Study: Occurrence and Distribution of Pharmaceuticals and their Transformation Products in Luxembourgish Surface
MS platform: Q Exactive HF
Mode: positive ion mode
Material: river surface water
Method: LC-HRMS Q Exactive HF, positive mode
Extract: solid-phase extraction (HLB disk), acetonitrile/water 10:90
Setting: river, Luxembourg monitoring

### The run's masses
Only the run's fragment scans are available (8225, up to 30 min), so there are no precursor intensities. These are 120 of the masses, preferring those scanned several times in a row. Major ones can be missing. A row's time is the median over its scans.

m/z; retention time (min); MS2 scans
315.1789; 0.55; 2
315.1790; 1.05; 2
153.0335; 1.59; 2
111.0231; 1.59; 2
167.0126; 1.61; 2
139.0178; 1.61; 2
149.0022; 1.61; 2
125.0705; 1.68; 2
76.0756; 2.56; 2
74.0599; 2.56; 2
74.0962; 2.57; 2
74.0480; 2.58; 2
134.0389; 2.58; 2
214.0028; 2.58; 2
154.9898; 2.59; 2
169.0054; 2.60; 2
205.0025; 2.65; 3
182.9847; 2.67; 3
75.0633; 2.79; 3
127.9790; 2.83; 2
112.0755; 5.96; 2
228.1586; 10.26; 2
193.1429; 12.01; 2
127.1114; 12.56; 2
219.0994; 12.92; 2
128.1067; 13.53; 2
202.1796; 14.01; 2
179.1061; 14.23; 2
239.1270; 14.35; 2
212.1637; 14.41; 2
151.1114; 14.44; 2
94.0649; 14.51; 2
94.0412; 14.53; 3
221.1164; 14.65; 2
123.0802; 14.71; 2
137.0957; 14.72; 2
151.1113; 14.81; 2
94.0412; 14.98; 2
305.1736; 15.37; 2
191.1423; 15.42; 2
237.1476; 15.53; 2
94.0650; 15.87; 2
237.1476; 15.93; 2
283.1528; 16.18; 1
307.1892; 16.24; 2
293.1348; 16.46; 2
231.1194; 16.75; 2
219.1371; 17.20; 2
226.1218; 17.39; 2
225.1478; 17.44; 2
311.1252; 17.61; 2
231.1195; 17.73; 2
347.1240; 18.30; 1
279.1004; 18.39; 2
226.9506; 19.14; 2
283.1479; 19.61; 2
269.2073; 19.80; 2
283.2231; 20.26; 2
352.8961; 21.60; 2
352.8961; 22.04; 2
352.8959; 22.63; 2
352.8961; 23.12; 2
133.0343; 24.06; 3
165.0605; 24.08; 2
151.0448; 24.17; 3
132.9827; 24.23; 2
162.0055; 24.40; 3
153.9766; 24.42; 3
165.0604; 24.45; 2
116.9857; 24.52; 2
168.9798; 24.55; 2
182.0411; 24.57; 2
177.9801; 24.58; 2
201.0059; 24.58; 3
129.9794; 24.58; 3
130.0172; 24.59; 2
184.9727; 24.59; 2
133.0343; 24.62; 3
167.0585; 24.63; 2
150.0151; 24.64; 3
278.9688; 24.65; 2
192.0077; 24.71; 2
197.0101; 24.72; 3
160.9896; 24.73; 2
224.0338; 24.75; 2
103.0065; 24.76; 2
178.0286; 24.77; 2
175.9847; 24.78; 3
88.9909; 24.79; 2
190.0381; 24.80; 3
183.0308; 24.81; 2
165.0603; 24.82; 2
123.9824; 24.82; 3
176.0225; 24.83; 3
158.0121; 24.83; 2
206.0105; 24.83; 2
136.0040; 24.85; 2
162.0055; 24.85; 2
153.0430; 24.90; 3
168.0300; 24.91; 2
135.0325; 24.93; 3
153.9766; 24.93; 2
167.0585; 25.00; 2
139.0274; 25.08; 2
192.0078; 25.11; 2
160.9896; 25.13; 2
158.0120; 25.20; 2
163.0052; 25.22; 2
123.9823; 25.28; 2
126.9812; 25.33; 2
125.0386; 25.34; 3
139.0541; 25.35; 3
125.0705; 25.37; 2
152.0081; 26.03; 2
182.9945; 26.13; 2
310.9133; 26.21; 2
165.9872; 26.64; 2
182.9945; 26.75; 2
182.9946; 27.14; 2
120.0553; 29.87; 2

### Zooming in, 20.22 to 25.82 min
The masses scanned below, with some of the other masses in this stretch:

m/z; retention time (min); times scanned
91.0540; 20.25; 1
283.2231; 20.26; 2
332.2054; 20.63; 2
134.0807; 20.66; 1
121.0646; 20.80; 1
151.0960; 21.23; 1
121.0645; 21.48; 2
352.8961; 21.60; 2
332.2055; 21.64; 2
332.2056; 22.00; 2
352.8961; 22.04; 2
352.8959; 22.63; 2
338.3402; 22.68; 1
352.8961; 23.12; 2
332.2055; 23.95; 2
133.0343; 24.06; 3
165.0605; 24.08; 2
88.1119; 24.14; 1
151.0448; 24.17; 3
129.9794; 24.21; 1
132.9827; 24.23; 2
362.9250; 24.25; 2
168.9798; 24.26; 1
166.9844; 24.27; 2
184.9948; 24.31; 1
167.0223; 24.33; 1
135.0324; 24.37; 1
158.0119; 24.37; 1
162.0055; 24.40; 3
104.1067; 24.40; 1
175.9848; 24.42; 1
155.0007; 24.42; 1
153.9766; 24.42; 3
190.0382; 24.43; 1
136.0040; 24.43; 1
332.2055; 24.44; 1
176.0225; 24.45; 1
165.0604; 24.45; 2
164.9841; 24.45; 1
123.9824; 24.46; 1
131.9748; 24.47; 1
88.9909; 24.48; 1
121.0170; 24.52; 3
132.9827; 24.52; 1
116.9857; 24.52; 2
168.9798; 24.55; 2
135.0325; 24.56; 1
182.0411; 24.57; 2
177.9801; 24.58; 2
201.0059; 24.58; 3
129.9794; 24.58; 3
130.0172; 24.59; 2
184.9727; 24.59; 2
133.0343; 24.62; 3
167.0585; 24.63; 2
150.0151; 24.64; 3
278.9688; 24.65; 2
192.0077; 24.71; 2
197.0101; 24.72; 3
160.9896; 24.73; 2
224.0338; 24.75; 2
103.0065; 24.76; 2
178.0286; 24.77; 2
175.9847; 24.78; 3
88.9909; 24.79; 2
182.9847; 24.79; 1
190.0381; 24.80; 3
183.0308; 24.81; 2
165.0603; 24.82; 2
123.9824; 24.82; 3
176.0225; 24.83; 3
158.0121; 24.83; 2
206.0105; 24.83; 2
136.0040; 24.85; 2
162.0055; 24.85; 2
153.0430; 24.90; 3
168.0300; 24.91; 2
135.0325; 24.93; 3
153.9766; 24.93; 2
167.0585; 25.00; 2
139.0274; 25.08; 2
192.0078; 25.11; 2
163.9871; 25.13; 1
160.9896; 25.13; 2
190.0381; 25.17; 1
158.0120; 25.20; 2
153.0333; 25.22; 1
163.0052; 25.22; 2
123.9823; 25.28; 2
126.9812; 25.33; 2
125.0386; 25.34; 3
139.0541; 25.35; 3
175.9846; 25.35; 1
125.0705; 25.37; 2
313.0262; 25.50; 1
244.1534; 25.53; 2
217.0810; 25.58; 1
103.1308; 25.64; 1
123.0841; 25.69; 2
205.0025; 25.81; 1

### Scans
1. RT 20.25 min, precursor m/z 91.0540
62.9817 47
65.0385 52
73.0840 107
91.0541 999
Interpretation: Best ion formula, uncertain: C7H7+. May be an in-source fragment.

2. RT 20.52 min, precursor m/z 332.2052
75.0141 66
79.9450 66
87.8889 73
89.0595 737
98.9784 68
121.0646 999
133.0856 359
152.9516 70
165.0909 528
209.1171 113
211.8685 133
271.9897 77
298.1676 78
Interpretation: Ranked ion formulas (unconfirmed): C16H30NO6+ 0.16. By mass alone: 133.0856 C6H13O3+, 121.0646 C8H9O+, 89.0595 C4H9O2+. Possible markers: 133.0856 (polyethylene glycol unit), 89.0595 (polyethylene glycol unit).

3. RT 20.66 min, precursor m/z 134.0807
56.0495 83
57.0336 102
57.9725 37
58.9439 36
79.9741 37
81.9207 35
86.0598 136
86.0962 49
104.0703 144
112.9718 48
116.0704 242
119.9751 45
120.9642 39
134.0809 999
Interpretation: Ranked ion formulas (unconfirmed): C5H12NO3+ 0.91. The first would be C5H11NO3 as [M+H]+. Assuming C5H12NO3+: assigned product ions: 116.0704 C5H10NO2+, 104.0703 C4H10NO2+, 86.0598 C4H8NO+, 57.0336 C3H5O+, 56.0495 C3H6N+. Losses from the precursor: H2O to 116.0704, CH2O to 104.0703.

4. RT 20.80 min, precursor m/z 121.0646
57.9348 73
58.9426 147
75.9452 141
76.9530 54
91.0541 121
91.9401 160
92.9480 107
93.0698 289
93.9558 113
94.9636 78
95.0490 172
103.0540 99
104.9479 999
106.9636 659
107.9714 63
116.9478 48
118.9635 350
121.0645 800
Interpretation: Best ion formula, uncertain: C8H9O+. Much of the strong signal is not assigned to this ion.

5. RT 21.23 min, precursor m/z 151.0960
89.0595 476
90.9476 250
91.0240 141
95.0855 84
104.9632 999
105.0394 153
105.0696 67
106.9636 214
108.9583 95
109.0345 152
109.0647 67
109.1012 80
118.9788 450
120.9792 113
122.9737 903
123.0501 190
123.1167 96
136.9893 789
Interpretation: C6H15O4+; most likely C6H14O4 as [M+H]+. No structure assigned. Much of the strong signal is not assigned to this ion.

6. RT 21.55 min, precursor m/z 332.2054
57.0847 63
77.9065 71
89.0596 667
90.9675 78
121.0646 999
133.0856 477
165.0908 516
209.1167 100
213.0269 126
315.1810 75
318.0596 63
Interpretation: Ranked ion formulas (unconfirmed): C16H30NO6+ 0.52. Assuming C16H30NO6+: fragments: 165.0908 C10H13O2+, 133.0856 C6H13O3+, 121.0646 C8H9O+, 89.0596 C4H9O2+.

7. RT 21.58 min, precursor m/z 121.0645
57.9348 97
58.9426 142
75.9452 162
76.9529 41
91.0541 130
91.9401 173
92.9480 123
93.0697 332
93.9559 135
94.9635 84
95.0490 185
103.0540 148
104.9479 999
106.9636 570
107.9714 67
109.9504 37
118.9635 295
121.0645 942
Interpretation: Best ion formula, uncertain: C8H9O+. Much of the strong signal is not assigned to this ion.

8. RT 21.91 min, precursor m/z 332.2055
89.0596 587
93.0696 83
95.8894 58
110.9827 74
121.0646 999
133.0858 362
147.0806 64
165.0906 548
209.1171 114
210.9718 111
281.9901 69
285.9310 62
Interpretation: Ranked ion formulas (unconfirmed): C16H30NO6+ 0.42. By mass alone: 133.0858 C6H13O3+, 121.0646 C8H9O+, 93.0696 C7H9+, 89.0596 C4H9O2+. Possible markers: 133.0858 (polyethylene glycol unit), 89.0596 (polyethylene glycol unit).

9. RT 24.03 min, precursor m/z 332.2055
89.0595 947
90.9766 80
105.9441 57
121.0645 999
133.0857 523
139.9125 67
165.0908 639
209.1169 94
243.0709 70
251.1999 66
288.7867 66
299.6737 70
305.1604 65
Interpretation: Ranked ion formulas (unconfirmed): C16H30NO6+ 0.40. By mass alone: 133.0857 C6H13O3+, 121.0645 C8H9O+, 89.0595 C4H9O2+. Possible markers: 133.0857 (polyethylene glycol unit), 89.0595 (polyethylene glycol unit).

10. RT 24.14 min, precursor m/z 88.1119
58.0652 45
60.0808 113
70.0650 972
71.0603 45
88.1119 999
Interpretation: C5H14N+; most likely C5H13N as [M+H]+. No structure assigned.

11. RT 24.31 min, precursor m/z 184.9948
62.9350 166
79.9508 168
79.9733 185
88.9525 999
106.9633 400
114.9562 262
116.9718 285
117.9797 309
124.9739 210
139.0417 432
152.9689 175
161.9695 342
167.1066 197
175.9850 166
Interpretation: Reads as inorganic or metal-containing ion. (p = 0.80)

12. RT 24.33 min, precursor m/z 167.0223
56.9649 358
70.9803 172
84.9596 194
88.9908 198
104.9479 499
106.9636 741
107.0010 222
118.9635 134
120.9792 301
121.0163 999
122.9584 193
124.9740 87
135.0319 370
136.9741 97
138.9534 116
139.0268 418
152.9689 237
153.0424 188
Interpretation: Reads as inorganic or metal-containing ion. (p = 0.80)

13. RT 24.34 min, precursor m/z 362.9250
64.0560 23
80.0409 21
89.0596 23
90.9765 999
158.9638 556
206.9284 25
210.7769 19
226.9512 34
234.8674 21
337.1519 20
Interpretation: Reads as salt cluster ion. (p = 0.94)

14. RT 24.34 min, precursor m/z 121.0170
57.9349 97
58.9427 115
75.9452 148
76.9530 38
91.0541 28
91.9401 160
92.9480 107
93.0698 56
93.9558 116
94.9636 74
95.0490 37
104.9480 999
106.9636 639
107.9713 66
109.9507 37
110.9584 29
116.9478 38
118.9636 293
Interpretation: Reads as inorganic or metal-containing ion. (p = 0.80)

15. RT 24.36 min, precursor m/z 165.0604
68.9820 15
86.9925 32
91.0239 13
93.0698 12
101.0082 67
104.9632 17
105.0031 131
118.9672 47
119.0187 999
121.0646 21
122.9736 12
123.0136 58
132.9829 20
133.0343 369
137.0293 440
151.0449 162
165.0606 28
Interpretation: Reads as magnesium adduct ion (MgC4H13O5+). (p = 0.94)

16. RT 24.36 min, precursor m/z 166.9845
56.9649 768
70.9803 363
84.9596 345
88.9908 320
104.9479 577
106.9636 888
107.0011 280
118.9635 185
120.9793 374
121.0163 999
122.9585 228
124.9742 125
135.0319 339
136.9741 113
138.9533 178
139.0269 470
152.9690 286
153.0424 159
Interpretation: Reads as inorganic or metal-containing ion. (p = 0.80)

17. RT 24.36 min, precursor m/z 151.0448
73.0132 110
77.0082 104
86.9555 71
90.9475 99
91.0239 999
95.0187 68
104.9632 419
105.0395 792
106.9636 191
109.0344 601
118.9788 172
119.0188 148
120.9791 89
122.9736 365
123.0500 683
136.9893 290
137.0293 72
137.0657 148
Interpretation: Losses from the precursor: CO to 123.0500, C2H2O to 109.0344, CH2O2 to 105.0395, C2H4O2 to 91.0239.

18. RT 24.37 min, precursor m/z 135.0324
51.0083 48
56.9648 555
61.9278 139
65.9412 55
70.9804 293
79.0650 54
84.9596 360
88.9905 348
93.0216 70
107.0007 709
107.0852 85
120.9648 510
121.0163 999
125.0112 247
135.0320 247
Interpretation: Reads as calcium adduct ion (CaC3H11O3+). (p = 0.76)

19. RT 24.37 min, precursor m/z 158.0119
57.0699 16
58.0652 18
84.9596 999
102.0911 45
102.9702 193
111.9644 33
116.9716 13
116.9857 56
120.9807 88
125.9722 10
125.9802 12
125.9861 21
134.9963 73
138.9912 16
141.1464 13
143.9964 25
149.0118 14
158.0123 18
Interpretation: Reads as calcium adduct ion (CaC4H8NO3+). (p = 0.67)

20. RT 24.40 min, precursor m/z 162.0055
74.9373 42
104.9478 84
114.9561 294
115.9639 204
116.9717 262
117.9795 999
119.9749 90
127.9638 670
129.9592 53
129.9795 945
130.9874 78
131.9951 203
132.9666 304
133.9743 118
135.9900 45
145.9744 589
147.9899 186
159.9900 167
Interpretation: Reads as inorganic or metal-containing ion. (p = 0.80)

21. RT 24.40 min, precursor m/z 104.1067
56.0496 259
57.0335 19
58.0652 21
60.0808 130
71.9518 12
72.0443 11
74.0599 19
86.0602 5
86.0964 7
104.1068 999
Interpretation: The ion is C5H14NO+. (p = 1.00).
Peak formulas, by exact mass:
  104.1068 = C5H14NO+ (precursor)
  74.0599 = C3H8NO+
  60.0808 = C3H10N+
  58.0652 = C3H8N+
  57.0335 = C3H5O+
  56.0496 = C3H6N+

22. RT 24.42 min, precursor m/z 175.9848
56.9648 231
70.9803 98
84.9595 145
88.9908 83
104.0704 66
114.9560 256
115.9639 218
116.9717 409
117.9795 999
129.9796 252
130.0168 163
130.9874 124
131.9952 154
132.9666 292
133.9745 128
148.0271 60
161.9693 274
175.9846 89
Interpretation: Reads as inorganic or metal-containing ion. (p = 0.80)

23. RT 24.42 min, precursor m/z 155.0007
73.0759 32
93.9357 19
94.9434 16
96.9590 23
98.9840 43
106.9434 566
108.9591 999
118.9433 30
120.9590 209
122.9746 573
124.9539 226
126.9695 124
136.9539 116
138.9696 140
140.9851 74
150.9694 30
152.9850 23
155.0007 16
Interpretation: Losses from the precursor: C2H4 to 126.9695, CH4O to 122.9746, C2H6O to 108.9591.

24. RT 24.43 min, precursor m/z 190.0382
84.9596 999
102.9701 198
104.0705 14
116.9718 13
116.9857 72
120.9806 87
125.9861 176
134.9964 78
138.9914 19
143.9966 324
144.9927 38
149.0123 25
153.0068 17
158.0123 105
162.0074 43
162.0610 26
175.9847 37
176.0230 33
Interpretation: Reads as calcium adduct ion (CaC5H12NO4+). (p = 0.96)

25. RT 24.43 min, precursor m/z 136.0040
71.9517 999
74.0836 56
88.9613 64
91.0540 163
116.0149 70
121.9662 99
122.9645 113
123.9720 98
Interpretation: Reads as inorganic or metal-containing ion. (p = 0.80)

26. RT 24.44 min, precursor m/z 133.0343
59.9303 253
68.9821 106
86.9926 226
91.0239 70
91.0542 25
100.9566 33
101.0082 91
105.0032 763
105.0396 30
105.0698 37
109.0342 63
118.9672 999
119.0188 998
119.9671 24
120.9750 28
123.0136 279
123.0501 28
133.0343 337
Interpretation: Reads as magnesium adduct ion (MgC3H9O4+). (p = 0.81)

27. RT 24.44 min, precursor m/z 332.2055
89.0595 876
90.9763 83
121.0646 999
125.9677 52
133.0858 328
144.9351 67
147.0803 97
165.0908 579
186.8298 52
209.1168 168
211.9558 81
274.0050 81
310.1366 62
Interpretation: Ranked ion formulas (unconfirmed): C16H30NO6+ 0.30. By mass alone: 133.0858 C6H13O3+, 121.0646 C8H9O+, 89.0595 C4H9O2+. Possible markers: 133.0858 (polyethylene glycol unit), 89.0595 (polyethylene glycol unit).

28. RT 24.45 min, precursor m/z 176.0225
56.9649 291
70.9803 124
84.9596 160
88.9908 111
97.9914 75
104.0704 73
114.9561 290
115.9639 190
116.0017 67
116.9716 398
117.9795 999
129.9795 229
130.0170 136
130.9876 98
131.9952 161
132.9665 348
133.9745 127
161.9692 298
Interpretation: Reads as inorganic or metal-containing ion. (p = 0.80)

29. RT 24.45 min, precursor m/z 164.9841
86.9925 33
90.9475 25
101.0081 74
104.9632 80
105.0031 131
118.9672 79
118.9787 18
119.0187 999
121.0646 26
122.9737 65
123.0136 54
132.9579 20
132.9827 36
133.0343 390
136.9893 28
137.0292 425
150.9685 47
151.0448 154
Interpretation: Reads as inorganic or metal-containing ion. This scan alone may not settle the call. (p = 0.78)

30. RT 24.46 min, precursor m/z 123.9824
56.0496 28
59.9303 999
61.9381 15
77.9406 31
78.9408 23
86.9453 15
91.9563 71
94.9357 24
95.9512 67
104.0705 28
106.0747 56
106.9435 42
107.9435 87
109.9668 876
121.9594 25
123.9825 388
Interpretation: Reads as inorganic or metal-containing ion. (p = 0.80)

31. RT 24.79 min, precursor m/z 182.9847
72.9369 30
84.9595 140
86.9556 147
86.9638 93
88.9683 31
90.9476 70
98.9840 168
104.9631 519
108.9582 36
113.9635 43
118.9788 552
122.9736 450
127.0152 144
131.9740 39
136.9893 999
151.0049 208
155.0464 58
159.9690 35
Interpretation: Reads as inorganic or metal-containing ion. (p = 0.80)

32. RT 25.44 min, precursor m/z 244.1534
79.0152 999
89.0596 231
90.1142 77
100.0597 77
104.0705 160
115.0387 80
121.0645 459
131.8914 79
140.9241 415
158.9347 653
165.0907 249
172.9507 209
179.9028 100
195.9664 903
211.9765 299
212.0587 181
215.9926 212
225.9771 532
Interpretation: The ion is C12H22NO4+. Much of the strong signal is not assigned to this ion.

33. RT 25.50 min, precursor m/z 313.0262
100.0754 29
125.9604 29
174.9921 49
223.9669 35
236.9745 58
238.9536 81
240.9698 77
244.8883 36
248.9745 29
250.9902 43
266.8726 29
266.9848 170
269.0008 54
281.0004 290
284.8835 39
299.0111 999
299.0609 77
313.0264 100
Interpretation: Reads as iron adduct ion (FeC14H13N2O3+). (p = 0.65)

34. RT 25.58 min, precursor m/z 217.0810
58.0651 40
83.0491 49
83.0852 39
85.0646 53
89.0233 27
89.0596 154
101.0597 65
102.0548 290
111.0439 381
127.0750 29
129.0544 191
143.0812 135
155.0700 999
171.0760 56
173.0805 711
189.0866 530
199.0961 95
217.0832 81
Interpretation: C8H13N2O5+; most likely C8H12N2O5 as [M+H]+. No structure assigned.

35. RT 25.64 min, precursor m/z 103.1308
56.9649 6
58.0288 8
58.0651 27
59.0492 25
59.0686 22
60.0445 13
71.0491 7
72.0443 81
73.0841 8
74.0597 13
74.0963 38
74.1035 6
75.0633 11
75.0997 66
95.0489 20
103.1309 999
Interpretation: The ion is C6H16N+. The selected precursor is its M+1 isotope peak.

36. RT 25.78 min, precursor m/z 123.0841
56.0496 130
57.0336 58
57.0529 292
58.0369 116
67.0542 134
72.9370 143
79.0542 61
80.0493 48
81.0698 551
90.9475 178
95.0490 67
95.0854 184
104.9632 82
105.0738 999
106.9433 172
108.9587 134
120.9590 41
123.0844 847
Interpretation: Losses from the precursor: H2O to 105.0738.

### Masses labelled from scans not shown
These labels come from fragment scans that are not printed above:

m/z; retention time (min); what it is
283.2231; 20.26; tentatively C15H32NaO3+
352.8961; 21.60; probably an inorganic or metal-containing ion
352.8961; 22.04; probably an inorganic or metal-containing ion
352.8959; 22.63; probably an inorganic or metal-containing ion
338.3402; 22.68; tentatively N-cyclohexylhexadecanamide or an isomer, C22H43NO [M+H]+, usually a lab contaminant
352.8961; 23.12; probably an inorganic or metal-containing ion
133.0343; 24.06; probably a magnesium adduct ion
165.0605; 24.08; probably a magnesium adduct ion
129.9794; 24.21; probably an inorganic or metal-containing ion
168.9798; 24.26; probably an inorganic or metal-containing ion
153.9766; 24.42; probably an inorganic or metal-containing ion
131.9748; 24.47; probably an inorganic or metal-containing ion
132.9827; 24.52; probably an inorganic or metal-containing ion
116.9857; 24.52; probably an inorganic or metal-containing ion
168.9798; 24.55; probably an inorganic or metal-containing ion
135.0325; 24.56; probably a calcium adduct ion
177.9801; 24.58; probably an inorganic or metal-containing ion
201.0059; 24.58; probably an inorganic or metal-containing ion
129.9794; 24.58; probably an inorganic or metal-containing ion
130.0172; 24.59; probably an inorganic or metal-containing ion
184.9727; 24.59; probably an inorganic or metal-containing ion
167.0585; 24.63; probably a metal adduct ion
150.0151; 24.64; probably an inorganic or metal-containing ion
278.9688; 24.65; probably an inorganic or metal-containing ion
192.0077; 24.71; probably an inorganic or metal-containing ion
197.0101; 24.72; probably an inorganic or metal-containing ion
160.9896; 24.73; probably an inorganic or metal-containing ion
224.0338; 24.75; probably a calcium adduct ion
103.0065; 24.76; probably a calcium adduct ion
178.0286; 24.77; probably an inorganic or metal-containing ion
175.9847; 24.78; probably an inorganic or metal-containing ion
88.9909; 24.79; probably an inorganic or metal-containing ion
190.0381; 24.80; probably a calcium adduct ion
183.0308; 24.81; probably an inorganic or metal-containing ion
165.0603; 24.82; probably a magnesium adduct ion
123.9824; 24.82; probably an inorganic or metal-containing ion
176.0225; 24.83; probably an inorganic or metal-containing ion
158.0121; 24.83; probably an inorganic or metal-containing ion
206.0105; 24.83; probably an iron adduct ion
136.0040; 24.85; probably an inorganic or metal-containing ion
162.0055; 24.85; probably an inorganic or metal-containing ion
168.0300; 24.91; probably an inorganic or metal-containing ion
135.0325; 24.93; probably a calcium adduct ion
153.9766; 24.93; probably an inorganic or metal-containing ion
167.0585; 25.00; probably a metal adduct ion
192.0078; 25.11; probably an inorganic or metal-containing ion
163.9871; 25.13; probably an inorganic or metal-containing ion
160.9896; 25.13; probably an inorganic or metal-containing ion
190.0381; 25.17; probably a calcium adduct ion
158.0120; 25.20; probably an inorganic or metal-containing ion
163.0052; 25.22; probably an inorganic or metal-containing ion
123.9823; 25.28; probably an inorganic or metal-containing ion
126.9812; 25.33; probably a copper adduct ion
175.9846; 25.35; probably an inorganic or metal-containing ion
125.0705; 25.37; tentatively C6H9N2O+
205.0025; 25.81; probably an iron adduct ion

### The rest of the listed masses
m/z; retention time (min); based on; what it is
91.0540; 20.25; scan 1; tentatively C7H7+
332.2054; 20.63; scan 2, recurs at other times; unlabelled (perhaps background, or a peak's tail)
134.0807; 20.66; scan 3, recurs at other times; unlabelled (perhaps background, or a peak's tail)
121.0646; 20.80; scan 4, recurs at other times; tentatively C8H9O+ (the spectrum may be mixed) (perhaps background, or a peak's tail)
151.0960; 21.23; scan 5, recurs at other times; probably C6H14O4 [M+H]+ (the spectrum may be mixed) (perhaps background, or a peak's tail)
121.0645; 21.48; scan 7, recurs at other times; tentatively C8H9O+ (the spectrum may be mixed) (perhaps background, or a peak's tail)
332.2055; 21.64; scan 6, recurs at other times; unlabelled (perhaps background, or a peak's tail)
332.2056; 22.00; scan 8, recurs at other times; unlabelled (perhaps background, or a peak's tail)
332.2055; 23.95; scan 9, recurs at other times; unlabelled (perhaps background, or a peak's tail)
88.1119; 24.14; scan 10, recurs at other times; probably C5H13N [M+H]+ (perhaps background, or a peak's tail)
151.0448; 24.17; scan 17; unlabelled
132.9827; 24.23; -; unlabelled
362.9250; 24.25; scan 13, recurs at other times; probably a salt cluster ion (perhaps background, or a peak's tail)
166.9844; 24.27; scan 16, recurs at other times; probably an inorganic or metal-containing ion (perhaps background, or a peak's tail)
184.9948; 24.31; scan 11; probably an inorganic or metal-containing ion
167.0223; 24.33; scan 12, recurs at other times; probably an inorganic or metal-containing ion (perhaps background, or a peak's tail)
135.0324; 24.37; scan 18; probably a calcium adduct ion
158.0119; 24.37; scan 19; probably a calcium adduct ion
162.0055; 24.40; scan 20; probably an inorganic or metal-containing ion
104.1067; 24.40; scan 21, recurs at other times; C5H14NO+ (perhaps background, or a peak's tail)
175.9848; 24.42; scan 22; probably an inorganic or metal-containing ion
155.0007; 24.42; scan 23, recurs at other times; unlabelled (perhaps background, or a peak's tail)
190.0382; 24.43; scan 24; probably a calcium adduct ion
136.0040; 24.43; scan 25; probably an inorganic or metal-containing ion
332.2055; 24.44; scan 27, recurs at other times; unlabelled (perhaps background, or a peak's tail)
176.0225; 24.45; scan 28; probably an inorganic or metal-containing ion
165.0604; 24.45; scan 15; probably a magnesium adduct ion
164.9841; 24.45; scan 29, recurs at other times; probably an inorganic or metal-containing ion (perhaps background, or a peak's tail)
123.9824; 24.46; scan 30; probably an inorganic or metal-containing ion
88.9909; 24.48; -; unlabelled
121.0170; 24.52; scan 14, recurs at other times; probably an inorganic or metal-containing ion (perhaps background, or a peak's tail)
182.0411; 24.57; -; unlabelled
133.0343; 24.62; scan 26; probably a magnesium adduct ion
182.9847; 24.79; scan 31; probably an inorganic or metal-containing ion
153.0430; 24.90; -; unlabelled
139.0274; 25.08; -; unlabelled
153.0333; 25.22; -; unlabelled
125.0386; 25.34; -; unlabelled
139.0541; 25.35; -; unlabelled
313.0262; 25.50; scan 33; probably an iron adduct ion
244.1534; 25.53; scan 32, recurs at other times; probably C12H22NO4+ (the spectrum may be mixed) (perhaps background, or a peak's tail)
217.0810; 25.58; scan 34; probably C8H12N2O5 [M+H]+
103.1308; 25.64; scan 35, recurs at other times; perhaps an isotope peak of C6H16N+ (perhaps background, or a peak's tail)
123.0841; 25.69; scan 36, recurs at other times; unlabelled (perhaps background, or a peak's tail)